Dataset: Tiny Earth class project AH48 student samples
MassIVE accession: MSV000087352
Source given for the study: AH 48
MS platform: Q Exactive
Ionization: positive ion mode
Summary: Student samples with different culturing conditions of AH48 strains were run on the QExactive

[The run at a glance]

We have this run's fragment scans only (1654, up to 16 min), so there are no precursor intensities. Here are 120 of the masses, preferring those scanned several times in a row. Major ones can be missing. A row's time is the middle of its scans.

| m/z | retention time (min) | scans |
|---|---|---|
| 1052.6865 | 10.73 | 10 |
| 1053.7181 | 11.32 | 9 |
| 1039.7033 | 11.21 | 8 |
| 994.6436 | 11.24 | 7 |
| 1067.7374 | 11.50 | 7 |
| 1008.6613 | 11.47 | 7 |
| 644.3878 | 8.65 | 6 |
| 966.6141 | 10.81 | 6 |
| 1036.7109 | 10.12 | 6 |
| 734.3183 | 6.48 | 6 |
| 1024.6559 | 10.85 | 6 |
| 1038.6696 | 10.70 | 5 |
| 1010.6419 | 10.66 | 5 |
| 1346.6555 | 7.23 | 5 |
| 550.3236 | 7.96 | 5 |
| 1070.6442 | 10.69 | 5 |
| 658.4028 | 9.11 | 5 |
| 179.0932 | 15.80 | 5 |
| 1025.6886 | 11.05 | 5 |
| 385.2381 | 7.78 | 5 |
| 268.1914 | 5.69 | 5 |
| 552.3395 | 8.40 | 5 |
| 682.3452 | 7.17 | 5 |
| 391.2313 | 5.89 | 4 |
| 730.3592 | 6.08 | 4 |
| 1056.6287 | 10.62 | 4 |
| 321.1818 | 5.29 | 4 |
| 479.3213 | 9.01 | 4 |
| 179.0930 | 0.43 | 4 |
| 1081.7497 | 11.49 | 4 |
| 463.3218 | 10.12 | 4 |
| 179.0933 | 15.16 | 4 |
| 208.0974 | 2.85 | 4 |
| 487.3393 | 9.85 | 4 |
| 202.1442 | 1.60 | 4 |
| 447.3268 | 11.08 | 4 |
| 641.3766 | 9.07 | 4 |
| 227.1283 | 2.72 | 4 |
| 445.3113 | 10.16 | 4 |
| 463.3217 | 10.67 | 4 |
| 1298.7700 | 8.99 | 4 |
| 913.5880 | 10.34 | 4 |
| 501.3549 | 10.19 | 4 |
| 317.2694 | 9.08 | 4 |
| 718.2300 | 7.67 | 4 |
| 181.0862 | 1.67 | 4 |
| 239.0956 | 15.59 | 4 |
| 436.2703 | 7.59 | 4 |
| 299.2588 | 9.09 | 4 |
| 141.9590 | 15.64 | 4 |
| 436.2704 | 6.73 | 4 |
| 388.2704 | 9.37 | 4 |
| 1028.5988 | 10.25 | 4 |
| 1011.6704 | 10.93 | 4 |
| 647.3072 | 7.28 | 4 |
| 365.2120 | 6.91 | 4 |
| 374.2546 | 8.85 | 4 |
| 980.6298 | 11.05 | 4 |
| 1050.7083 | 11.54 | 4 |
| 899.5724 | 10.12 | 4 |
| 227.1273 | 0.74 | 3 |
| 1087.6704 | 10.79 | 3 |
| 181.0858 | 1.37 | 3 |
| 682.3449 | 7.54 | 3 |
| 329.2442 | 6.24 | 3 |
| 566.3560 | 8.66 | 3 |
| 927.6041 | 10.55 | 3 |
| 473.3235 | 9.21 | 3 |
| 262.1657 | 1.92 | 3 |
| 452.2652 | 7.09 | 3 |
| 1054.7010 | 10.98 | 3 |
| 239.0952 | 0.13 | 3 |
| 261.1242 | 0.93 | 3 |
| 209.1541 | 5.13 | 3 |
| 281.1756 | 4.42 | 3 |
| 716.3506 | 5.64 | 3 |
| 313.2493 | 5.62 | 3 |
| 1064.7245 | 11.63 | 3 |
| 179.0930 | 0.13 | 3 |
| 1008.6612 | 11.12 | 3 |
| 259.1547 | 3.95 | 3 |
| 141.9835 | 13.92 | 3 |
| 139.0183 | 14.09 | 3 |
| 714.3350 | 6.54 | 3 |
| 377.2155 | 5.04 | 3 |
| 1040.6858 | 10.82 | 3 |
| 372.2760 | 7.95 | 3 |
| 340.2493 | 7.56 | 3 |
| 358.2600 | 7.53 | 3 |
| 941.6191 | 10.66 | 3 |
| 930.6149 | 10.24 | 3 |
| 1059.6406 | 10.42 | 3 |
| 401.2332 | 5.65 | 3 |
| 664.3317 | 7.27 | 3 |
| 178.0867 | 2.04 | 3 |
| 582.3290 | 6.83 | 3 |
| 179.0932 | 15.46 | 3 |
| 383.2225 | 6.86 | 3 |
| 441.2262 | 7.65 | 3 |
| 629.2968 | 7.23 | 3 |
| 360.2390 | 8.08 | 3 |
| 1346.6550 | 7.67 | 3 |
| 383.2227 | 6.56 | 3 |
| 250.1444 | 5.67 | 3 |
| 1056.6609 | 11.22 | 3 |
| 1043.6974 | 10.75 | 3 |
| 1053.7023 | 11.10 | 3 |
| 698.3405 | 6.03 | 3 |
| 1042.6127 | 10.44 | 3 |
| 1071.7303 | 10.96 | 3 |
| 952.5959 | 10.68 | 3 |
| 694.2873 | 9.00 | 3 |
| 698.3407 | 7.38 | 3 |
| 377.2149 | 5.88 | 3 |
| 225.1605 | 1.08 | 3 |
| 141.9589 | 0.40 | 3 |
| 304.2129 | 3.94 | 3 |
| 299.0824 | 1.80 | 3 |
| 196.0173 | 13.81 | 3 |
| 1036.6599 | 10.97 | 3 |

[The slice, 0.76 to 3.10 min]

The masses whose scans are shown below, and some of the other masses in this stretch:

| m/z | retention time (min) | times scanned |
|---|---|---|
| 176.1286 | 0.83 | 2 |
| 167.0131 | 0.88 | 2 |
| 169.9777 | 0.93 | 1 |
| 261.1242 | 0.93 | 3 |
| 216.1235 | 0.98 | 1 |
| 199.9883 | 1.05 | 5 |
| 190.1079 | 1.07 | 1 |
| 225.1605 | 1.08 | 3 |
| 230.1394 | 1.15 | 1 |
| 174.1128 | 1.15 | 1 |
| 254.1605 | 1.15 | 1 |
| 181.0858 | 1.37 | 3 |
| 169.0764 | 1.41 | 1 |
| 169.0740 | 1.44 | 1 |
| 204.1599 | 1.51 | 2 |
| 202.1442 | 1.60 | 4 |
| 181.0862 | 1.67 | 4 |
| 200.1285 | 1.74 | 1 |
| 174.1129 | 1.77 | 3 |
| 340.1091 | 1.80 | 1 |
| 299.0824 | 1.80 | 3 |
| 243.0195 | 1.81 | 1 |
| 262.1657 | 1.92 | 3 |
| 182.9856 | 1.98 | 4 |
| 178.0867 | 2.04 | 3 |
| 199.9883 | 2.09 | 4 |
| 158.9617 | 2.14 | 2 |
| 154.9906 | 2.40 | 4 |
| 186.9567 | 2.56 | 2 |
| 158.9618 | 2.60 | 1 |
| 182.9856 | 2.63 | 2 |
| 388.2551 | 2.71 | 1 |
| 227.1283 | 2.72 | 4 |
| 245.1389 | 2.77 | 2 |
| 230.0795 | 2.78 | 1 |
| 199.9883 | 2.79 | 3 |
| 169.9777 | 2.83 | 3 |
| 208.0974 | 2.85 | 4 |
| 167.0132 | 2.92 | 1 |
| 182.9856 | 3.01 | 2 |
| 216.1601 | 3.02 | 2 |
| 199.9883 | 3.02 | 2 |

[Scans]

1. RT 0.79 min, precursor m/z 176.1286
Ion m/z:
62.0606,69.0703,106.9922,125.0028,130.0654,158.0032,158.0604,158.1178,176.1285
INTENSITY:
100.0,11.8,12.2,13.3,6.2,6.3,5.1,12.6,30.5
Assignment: C8H18NO3+; most likely C8H17NO3 as [M+H]+. No structure assigned. Class: Organonitrogen compounds.
Peaks: 62.0606 = C2H8NO+; 69.0703 = C5H9+; 158.1178 = C8H16NO2+; 176.1285 = C8H18NO3+ precursor

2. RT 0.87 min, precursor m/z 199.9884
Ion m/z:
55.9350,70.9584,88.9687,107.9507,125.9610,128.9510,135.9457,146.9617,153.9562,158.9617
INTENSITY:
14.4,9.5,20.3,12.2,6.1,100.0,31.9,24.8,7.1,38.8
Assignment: Likely inorganic or metal-containing ion.

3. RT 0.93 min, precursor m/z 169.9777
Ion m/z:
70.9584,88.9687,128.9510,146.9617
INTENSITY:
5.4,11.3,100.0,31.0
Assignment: Likely inorganic or metal-containing ion.

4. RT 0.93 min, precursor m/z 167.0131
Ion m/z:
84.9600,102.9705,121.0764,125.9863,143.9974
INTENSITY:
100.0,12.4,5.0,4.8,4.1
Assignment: Reads as calcium adduct ion (CaC5H7N2O2+).

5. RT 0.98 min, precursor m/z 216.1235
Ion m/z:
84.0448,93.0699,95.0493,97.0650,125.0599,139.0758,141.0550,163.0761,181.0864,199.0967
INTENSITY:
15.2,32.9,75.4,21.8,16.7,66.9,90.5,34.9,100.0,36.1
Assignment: C10H18NO4+; most likely C10H14O4 as [M+NH4]+. No structure assigned.
Peaks: 93.0699 = C7H9+; 95.0493 = C6H7O+; 97.0650 = C6H9O+; 125.0599 = C7H9O2+; 139.0758 = C8H11O2+; 141.0550 = C7H9O3+; 163.0761 = C10H11O2+; 181.0864 = C10H13O3+; 199.0967 = C10H15O4+

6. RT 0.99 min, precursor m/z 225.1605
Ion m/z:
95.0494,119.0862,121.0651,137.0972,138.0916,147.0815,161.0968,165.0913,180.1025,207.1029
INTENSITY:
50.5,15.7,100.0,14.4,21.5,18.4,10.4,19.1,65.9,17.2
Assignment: Composition C12H21N2O2+; not identified further.
Peaks: 95.0494 = C6H7O+; 119.0862 = C9H11+; 121.0651 = C8H9O+; 137.0972 = C9H13O+; 138.0916 = C8H12NO+; 147.0815 = C10H11O+; 161.0968 = C11H13O+; 165.0913 = C10H13O2+; 180.1025 = C10H14NO2+
Chance of each structure for C12H17NO2 [M+NH4]+: C4 0 N-Acyl Tyramine, CCCC(=O)NCCc1ccc(O)cc1 (0.10); not listed (0.90)

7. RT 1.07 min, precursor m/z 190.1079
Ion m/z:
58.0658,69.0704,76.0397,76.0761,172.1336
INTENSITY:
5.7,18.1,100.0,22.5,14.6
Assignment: Composition C8H16NO4+; not identified further. Class: Carboxylic acids and derivatives.
Peaks: 58.0658 = C3H8N+; 69.0704 = C5H9+; 76.0397 = C2H6NO2+; 76.0761 = C3H10NO+

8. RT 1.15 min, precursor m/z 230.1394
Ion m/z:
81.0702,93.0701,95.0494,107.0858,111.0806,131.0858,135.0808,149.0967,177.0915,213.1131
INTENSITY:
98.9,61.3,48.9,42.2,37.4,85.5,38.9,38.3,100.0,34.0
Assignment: C11H20NO4+; most likely C11H16O4 as [M+NH4]+. No structure assigned.
Peaks: 81.0702 = C6H9+; 93.0701 = C7H9+; 95.0494 = C6H7O+; 107.0858 = C8H11+; 111.0806 = C7H11O+; 131.0858 = C10H11+; 135.0808 = C9H11O+; 149.0967 = C10H13O+; 177.0915 = C11H13O2+; 213.1131 = C11H17O4+

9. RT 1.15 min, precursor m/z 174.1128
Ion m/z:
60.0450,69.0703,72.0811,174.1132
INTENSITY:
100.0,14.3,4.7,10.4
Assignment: C8H16NO3+; most likely C8H15NO3 as [M+H]+. No structure assigned. Class: Carboxylic acids and derivatives.
Peaks: 60.0450 = C2H6NO+; 69.0703 = C5H9+; 72.0811 = C4H10N+; 174.1132 = C8H16NO3+ precursor

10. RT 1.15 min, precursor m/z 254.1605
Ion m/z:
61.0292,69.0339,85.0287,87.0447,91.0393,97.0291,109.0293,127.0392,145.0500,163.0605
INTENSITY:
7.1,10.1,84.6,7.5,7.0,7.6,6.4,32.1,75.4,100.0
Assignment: C10H24NO6+; most likely C10H20O6 as [M+NH4]+. No structure assigned. Some main peaks are unassigned, so the spectrum may be mixed.

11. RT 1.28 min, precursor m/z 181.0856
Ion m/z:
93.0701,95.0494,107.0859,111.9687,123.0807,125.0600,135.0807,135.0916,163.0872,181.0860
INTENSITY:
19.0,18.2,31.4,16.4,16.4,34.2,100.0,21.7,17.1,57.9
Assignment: Composition C10H13O3+; not identified further.
Peaks: 93.0701 = C7H9+; 95.0494 = C6H7O+; 107.0859 = C8H11+; 123.0807 = C8H11O+; 125.0600 = C7H9O2+; 135.0807 = C9H11O+; 181.0860 = C10H13O3+ precursor

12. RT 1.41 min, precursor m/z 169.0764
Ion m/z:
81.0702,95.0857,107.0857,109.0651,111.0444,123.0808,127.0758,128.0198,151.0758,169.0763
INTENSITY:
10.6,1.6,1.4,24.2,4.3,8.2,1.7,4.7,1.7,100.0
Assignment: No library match. No formula scored well. By mass alone: 107.0857 C8H11+, 95.0857 C7H11+, 81.0702 C6H9+.

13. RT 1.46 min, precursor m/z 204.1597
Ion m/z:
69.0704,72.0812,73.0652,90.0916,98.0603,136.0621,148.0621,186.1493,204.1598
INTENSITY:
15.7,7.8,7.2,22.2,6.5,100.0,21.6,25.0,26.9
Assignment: C10H22NO3+; most likely C10H21NO3 as [M+H]+. No structure assigned.

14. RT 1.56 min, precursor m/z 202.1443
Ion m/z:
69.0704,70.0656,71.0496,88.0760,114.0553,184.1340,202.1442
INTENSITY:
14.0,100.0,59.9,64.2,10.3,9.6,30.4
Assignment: C10H20NO3+; most likely C10H19NO3 as [M+H]+. No structure assigned.
Peaks: 69.0704 = C5H9+; 70.0656 = C4H8N+; 71.0496 = C4H7O+; 88.0760 = C4H10NO+; 114.0553 = C5H8NO2+; 184.1340 = C10H18NO2+; 202.1442 = C10H20NO3+ precursor

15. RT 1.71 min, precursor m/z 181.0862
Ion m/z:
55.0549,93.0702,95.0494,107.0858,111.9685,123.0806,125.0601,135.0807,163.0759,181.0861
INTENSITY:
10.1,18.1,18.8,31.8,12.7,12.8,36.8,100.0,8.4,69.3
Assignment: Composition C10H13O3+; not identified further.
Peaks: 55.0549 = C4H7+; 93.0702 = C7H9+; 95.0494 = C6H7O+; 107.0858 = C8H11+; 123.0806 = C8H11O+; 125.0601 = C7H9O2+; 135.0807 = C9H11O+; 163.0759 = C10H11O2+; 181.0861 = C10H13O3+ precursor

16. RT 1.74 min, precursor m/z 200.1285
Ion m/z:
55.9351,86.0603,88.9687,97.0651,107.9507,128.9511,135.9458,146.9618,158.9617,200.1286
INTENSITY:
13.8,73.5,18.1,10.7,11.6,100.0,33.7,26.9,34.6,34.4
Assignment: C10H18NO3+; most likely C10H17NO3 as [M+H]+. No structure assigned. Some main peaks are unassigned, so the spectrum may be mixed.

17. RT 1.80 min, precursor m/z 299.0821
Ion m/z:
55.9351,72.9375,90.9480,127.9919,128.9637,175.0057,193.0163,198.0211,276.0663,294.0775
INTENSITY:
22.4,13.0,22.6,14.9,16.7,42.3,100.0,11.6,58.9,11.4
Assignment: Reads as iron adduct ion (FeC12H21NO4+).

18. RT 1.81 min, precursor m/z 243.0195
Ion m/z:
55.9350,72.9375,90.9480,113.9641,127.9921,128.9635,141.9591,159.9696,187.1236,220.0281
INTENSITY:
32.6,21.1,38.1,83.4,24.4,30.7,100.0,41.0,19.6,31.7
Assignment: Likely inorganic or metal-containing ion.

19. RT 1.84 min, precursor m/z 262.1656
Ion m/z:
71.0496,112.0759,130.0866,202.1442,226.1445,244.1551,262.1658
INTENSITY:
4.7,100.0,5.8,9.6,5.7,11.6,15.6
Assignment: C12H24NO5+; most likely C12H23NO5 as [M+H]+. No structure assigned.
Peaks: 71.0496 = C4H7O+; 112.0759 = C6H10NO+; 130.0866 = C6H12NO2+; 202.1442 = C10H20NO3+; 226.1445 = C12H20NO3+; 244.1551 = C12H22NO4+; 262.1658 = C12H24NO5+ precursor

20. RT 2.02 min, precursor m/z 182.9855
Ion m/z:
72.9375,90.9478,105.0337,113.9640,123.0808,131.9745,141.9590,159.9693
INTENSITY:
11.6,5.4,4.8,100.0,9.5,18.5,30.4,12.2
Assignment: Likely inorganic or metal-containing ion.

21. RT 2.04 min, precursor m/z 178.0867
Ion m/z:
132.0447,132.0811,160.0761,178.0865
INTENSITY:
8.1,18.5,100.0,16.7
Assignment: C10H12NO2+; most likely C10H11NO2 as [M+H]+. No structure assigned.
Peaks: 132.0447 = C8H6NO+; 132.0811 = C9H10N+; 160.0761 = C10H10NO+; 178.0865 = C10H12NO2+ precursor
Chance of each structure for C10H11NO2 [M+H]+: 3-(2-hydroxyethyl)-1,3-dihydroindol-2-one, O=C1Nc2ccccc2C1CCO (0.09); 3-hydroxy-1,3,4,5-tetrahydro-1-benzazepin-2-one, O=C1Nc2ccccc2CCC1O (0.08); 3a-Hydroxyfuroindoline, OC12CCOC1Nc1ccccc12 (0.04); CC1c2ccccc2NC(=O)C1O (in silico) (0.03); not listed (0.76)

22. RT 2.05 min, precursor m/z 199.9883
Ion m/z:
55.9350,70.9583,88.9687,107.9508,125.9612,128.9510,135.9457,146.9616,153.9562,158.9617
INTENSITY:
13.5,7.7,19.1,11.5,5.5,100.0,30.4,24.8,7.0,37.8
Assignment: Likely inorganic or metal-containing ion.

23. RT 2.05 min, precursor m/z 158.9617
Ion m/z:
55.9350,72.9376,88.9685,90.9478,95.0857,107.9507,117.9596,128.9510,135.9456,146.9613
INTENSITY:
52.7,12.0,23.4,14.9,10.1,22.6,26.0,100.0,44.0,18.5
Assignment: Likely salt cluster ion.

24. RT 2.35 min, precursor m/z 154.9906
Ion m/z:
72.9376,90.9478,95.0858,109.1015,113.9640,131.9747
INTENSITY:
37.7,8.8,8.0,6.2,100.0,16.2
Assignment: Likely inorganic or metal-containing ion.

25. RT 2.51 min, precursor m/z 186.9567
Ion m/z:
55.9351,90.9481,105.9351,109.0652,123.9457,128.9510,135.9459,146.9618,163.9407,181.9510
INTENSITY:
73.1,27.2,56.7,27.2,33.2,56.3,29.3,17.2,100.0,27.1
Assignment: Likely inorganic or metal-containing ion.

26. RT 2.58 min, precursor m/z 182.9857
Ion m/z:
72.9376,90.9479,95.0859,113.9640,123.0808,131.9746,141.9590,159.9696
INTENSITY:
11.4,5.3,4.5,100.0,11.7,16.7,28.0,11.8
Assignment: Likely inorganic or metal-containing ion.

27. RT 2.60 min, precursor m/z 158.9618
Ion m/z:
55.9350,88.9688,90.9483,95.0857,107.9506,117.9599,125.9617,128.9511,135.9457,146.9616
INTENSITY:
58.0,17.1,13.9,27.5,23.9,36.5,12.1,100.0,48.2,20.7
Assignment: Likely salt cluster ion.

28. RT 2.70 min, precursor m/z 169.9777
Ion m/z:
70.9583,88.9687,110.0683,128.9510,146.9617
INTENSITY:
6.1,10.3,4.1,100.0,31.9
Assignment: Likely inorganic or metal-containing ion.

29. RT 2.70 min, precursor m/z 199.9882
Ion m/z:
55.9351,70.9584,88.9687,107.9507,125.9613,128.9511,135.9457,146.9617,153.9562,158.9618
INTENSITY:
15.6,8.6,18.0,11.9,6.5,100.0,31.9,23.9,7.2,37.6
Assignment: Likely inorganic or metal-containing ion.

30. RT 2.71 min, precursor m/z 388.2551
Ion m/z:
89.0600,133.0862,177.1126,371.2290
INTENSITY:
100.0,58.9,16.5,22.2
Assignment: Best structure, with high confidence: Octaethylene glycol, OCCOCCOCCOCCOCCOCCOCCOCCO (C16H34O9, [M+NH4]+). Class: Organooxygen compounds.
Peaks: 89.0600 = C4H9O2+; 133.0862 = C6H13O3+; 177.1126 = C8H17O4+; 371.2290 = C16H35O9+
Chance of each structure for C16H34O9 [M+NH4]+: Octaethylene glycol, OCCOCCOCCOCCOCCOCCOCCOCCO (0.90); not listed (0.10)

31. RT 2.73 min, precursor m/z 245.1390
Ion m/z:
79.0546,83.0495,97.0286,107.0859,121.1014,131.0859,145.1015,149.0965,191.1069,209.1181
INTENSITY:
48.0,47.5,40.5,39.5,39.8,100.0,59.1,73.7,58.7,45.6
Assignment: C12H21O5+; most likely C12H20O5 as [M+H]+. No structure assigned.
Peaks: 79.0546 = C6H7+; 83.0495 = C5H7O+; 97.0286 = C5H5O2+; 107.0859 = C8H11+; 121.1014 = C9H13+; 131.0859 = C10H11+; 145.1015 = C11H13+; 149.0965 = C10H13O+; 191.1069 = C12H15O2+; 209.1181 = C12H17O3+

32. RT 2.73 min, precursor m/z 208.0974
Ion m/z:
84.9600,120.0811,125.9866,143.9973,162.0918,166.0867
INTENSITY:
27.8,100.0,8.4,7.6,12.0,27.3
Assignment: Putatively N-acetylphenylalanine (C11H13NO3, [M+H]+): CC(=O)NC(Cc1ccccc1)C(=O)O. Belongs to Organic acids and derivatives / Carboxylic acids and derivatives.
Peaks: 120.0811 = C8H10N+ phenylalanine immonium; 162.0918 = C10H12NO+; 166.0867 = C9H12NO2+

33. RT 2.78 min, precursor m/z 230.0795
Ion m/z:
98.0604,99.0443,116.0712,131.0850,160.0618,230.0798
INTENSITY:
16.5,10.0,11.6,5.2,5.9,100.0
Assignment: Elutes with scan 32, and together they fit one molecule, C11H13NO3, as [M+H]+ there and [M+Na]+ here. Likely N-acetylphenylalanine, CC(=O)NC(Cc1ccccc1)C(=O)O (C11H13NO3, [M+Na]+). Class: Carboxylic acids and derivatives. This ion alone may not settle the call.
Peaks: 98.0604 = C5H8NO+; 99.0443 = C5H7O2+; 116.0712 = C5H10NO2+; 131.0850 = C10H11+; 230.0798 = C11H13NNaO3+ precursor

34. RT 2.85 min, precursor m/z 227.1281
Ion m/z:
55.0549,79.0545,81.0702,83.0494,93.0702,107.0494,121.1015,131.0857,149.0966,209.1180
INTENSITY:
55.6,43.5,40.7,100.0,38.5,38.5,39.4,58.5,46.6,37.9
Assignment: Elutes with scan 31, and together they fit one molecule, C12H20O5, as [M+H]+ there and [M+H-H2O]+ here. The ion is then C12H19O4+.
Peaks: 55.0549 = C4H7+; 79.0545 = C6H7+; 81.0702 = C6H9+; 83.0494 = C5H7O+; 93.0702 = C7H9+; 107.0494 = C7H7O+; 121.1015 = C9H13+; 131.0857 = C10H11+; 149.0966 = C10H13O+; 209.1180 = C12H17O3+

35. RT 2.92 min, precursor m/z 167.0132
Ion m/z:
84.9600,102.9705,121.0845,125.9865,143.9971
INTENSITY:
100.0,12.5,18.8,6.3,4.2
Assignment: Likely inorganic or metal-containing ion.

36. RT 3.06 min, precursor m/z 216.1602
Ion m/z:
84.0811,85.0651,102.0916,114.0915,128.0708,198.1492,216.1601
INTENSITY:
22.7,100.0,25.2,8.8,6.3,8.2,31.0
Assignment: C11H22NO3+; most likely C11H21NO3 as [M+H]+. No structure assigned.
Peaks: 84.0811 = C5H10N+; 85.0651 = C5H9O+; 102.0916 = C5H12NO+; 114.0915 = C6H12NO+; 128.0708 = C6H10NO2+; 198.1492 = C11H20NO2+; 216.1601 = C11H22NO3+ precursor

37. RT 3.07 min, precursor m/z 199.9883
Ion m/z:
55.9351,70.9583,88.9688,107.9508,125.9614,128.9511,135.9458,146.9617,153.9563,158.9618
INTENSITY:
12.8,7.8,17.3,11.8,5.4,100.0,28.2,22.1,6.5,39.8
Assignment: Likely inorganic or metal-containing ion.

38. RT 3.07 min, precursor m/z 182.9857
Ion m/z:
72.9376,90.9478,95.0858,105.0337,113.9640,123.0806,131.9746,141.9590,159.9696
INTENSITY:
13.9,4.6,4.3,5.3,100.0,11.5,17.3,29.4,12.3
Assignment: Likely inorganic or metal-containing ion.

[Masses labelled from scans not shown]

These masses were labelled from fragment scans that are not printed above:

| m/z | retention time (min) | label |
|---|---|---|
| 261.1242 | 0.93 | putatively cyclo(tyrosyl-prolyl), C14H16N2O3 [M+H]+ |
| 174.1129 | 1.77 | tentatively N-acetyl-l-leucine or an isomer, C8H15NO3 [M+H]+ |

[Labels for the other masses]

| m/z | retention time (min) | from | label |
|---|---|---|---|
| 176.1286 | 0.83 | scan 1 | probably C8H17NO3 [M+H]+ |
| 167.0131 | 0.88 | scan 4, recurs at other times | probably a calcium adduct ion (perhaps background, or a peak's tail) |
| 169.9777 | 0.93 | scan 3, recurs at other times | probably an inorganic or metal-containing ion (perhaps background, or a peak's tail) |
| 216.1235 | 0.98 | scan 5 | probably C10H14O4 [M+NH4]+ |
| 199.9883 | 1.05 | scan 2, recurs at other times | probably an inorganic or metal-containing ion (perhaps background, or a peak's tail) |
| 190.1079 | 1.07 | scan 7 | C8H16NO4+ |
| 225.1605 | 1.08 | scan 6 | C12H21N2O2+ |
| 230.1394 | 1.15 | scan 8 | probably C11H16O4 [M+NH4]+ |
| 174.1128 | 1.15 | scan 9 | probably C8H15NO3 [M+H]+ |
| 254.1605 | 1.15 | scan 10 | probably C10H20O6 [M+NH4]+ (the spectrum may be mixed) |
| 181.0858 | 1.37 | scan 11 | C10H13O3+ |
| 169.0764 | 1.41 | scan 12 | unassigned |
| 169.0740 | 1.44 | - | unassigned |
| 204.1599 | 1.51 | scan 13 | probably C10H21NO3 [M+H]+ |
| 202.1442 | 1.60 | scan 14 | probably C10H19NO3 [M+H]+ |
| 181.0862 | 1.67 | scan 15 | C10H13O3+ |
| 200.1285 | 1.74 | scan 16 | probably C10H17NO3 [M+H]+ (the spectrum may be mixed) |
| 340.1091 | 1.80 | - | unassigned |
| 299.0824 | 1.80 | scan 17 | probably an iron adduct ion |
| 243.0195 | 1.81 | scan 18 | probably an inorganic or metal-containing ion |
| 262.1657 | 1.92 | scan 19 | probably C12H23NO5 [M+H]+ |
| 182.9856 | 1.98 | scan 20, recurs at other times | probably an inorganic or metal-containing ion (perhaps background, or a peak's tail) |
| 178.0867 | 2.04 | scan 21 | probably C10H11NO2 [M+H]+ |
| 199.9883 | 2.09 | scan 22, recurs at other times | probably an inorganic or metal-containing ion (perhaps background, or a peak's tail) |
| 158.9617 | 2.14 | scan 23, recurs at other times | probably a salt cluster ion (perhaps background, or a peak's tail) |
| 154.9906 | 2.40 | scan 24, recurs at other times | probably an inorganic or metal-containing ion (perhaps background, or a peak's tail) |
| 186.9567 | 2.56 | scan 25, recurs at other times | probably an inorganic or metal-containing ion (perhaps background, or a peak's tail) |
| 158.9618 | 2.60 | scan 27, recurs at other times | probably a salt cluster ion (perhaps background, or a peak's tail) |
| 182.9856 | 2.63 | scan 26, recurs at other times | probably an inorganic or metal-containing ion (perhaps background, or a peak's tail) |
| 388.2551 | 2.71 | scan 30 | Octaethylene glycol, C16H34O9 [M+NH4]+, usually a lab contaminant |
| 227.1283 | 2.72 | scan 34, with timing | probably [M+H-H2O]+ of the molecule that gives 245.1389 (C12H20O5) |
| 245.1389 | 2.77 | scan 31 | probably C12H20O5 [M+H]+ |
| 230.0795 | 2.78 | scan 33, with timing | probably [M+Na]+ of the molecule that gives 208.0974 (putatively N-acetylphenylalanine) |
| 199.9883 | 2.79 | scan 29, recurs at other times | probably an inorganic or metal-containing ion (perhaps background, or a peak's tail) |
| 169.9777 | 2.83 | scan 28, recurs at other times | probably an inorganic or metal-containing ion (perhaps background, or a peak's tail) |
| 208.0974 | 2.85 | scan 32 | putatively N-acetylphenylalanine, C11H13NO3 [M+H]+ |
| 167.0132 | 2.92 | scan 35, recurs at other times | probably an inorganic or metal-containing ion (perhaps background, or a peak's tail) |
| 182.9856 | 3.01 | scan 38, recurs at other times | probably an inorganic or metal-containing ion (perhaps background, or a peak's tail) |
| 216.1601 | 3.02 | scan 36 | probably C11H21NO3 [M+H]+ |
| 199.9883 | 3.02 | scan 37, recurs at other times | probably an inorganic or metal-containing ion (perhaps background, or a peak's tail) |

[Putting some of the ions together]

- At 2.77 min, 2 masses probably come from one molecule, C12H20O5: 245.1389 [M+H]+ and 227.1283 [M+H-H2O]+.
- At 2.85 min, 2 masses probably come from one molecule, putatively N-acetylphenylalanine (C11H13NO3): 208.0974 [M+H]+ and 230.0795 [M+Na]+.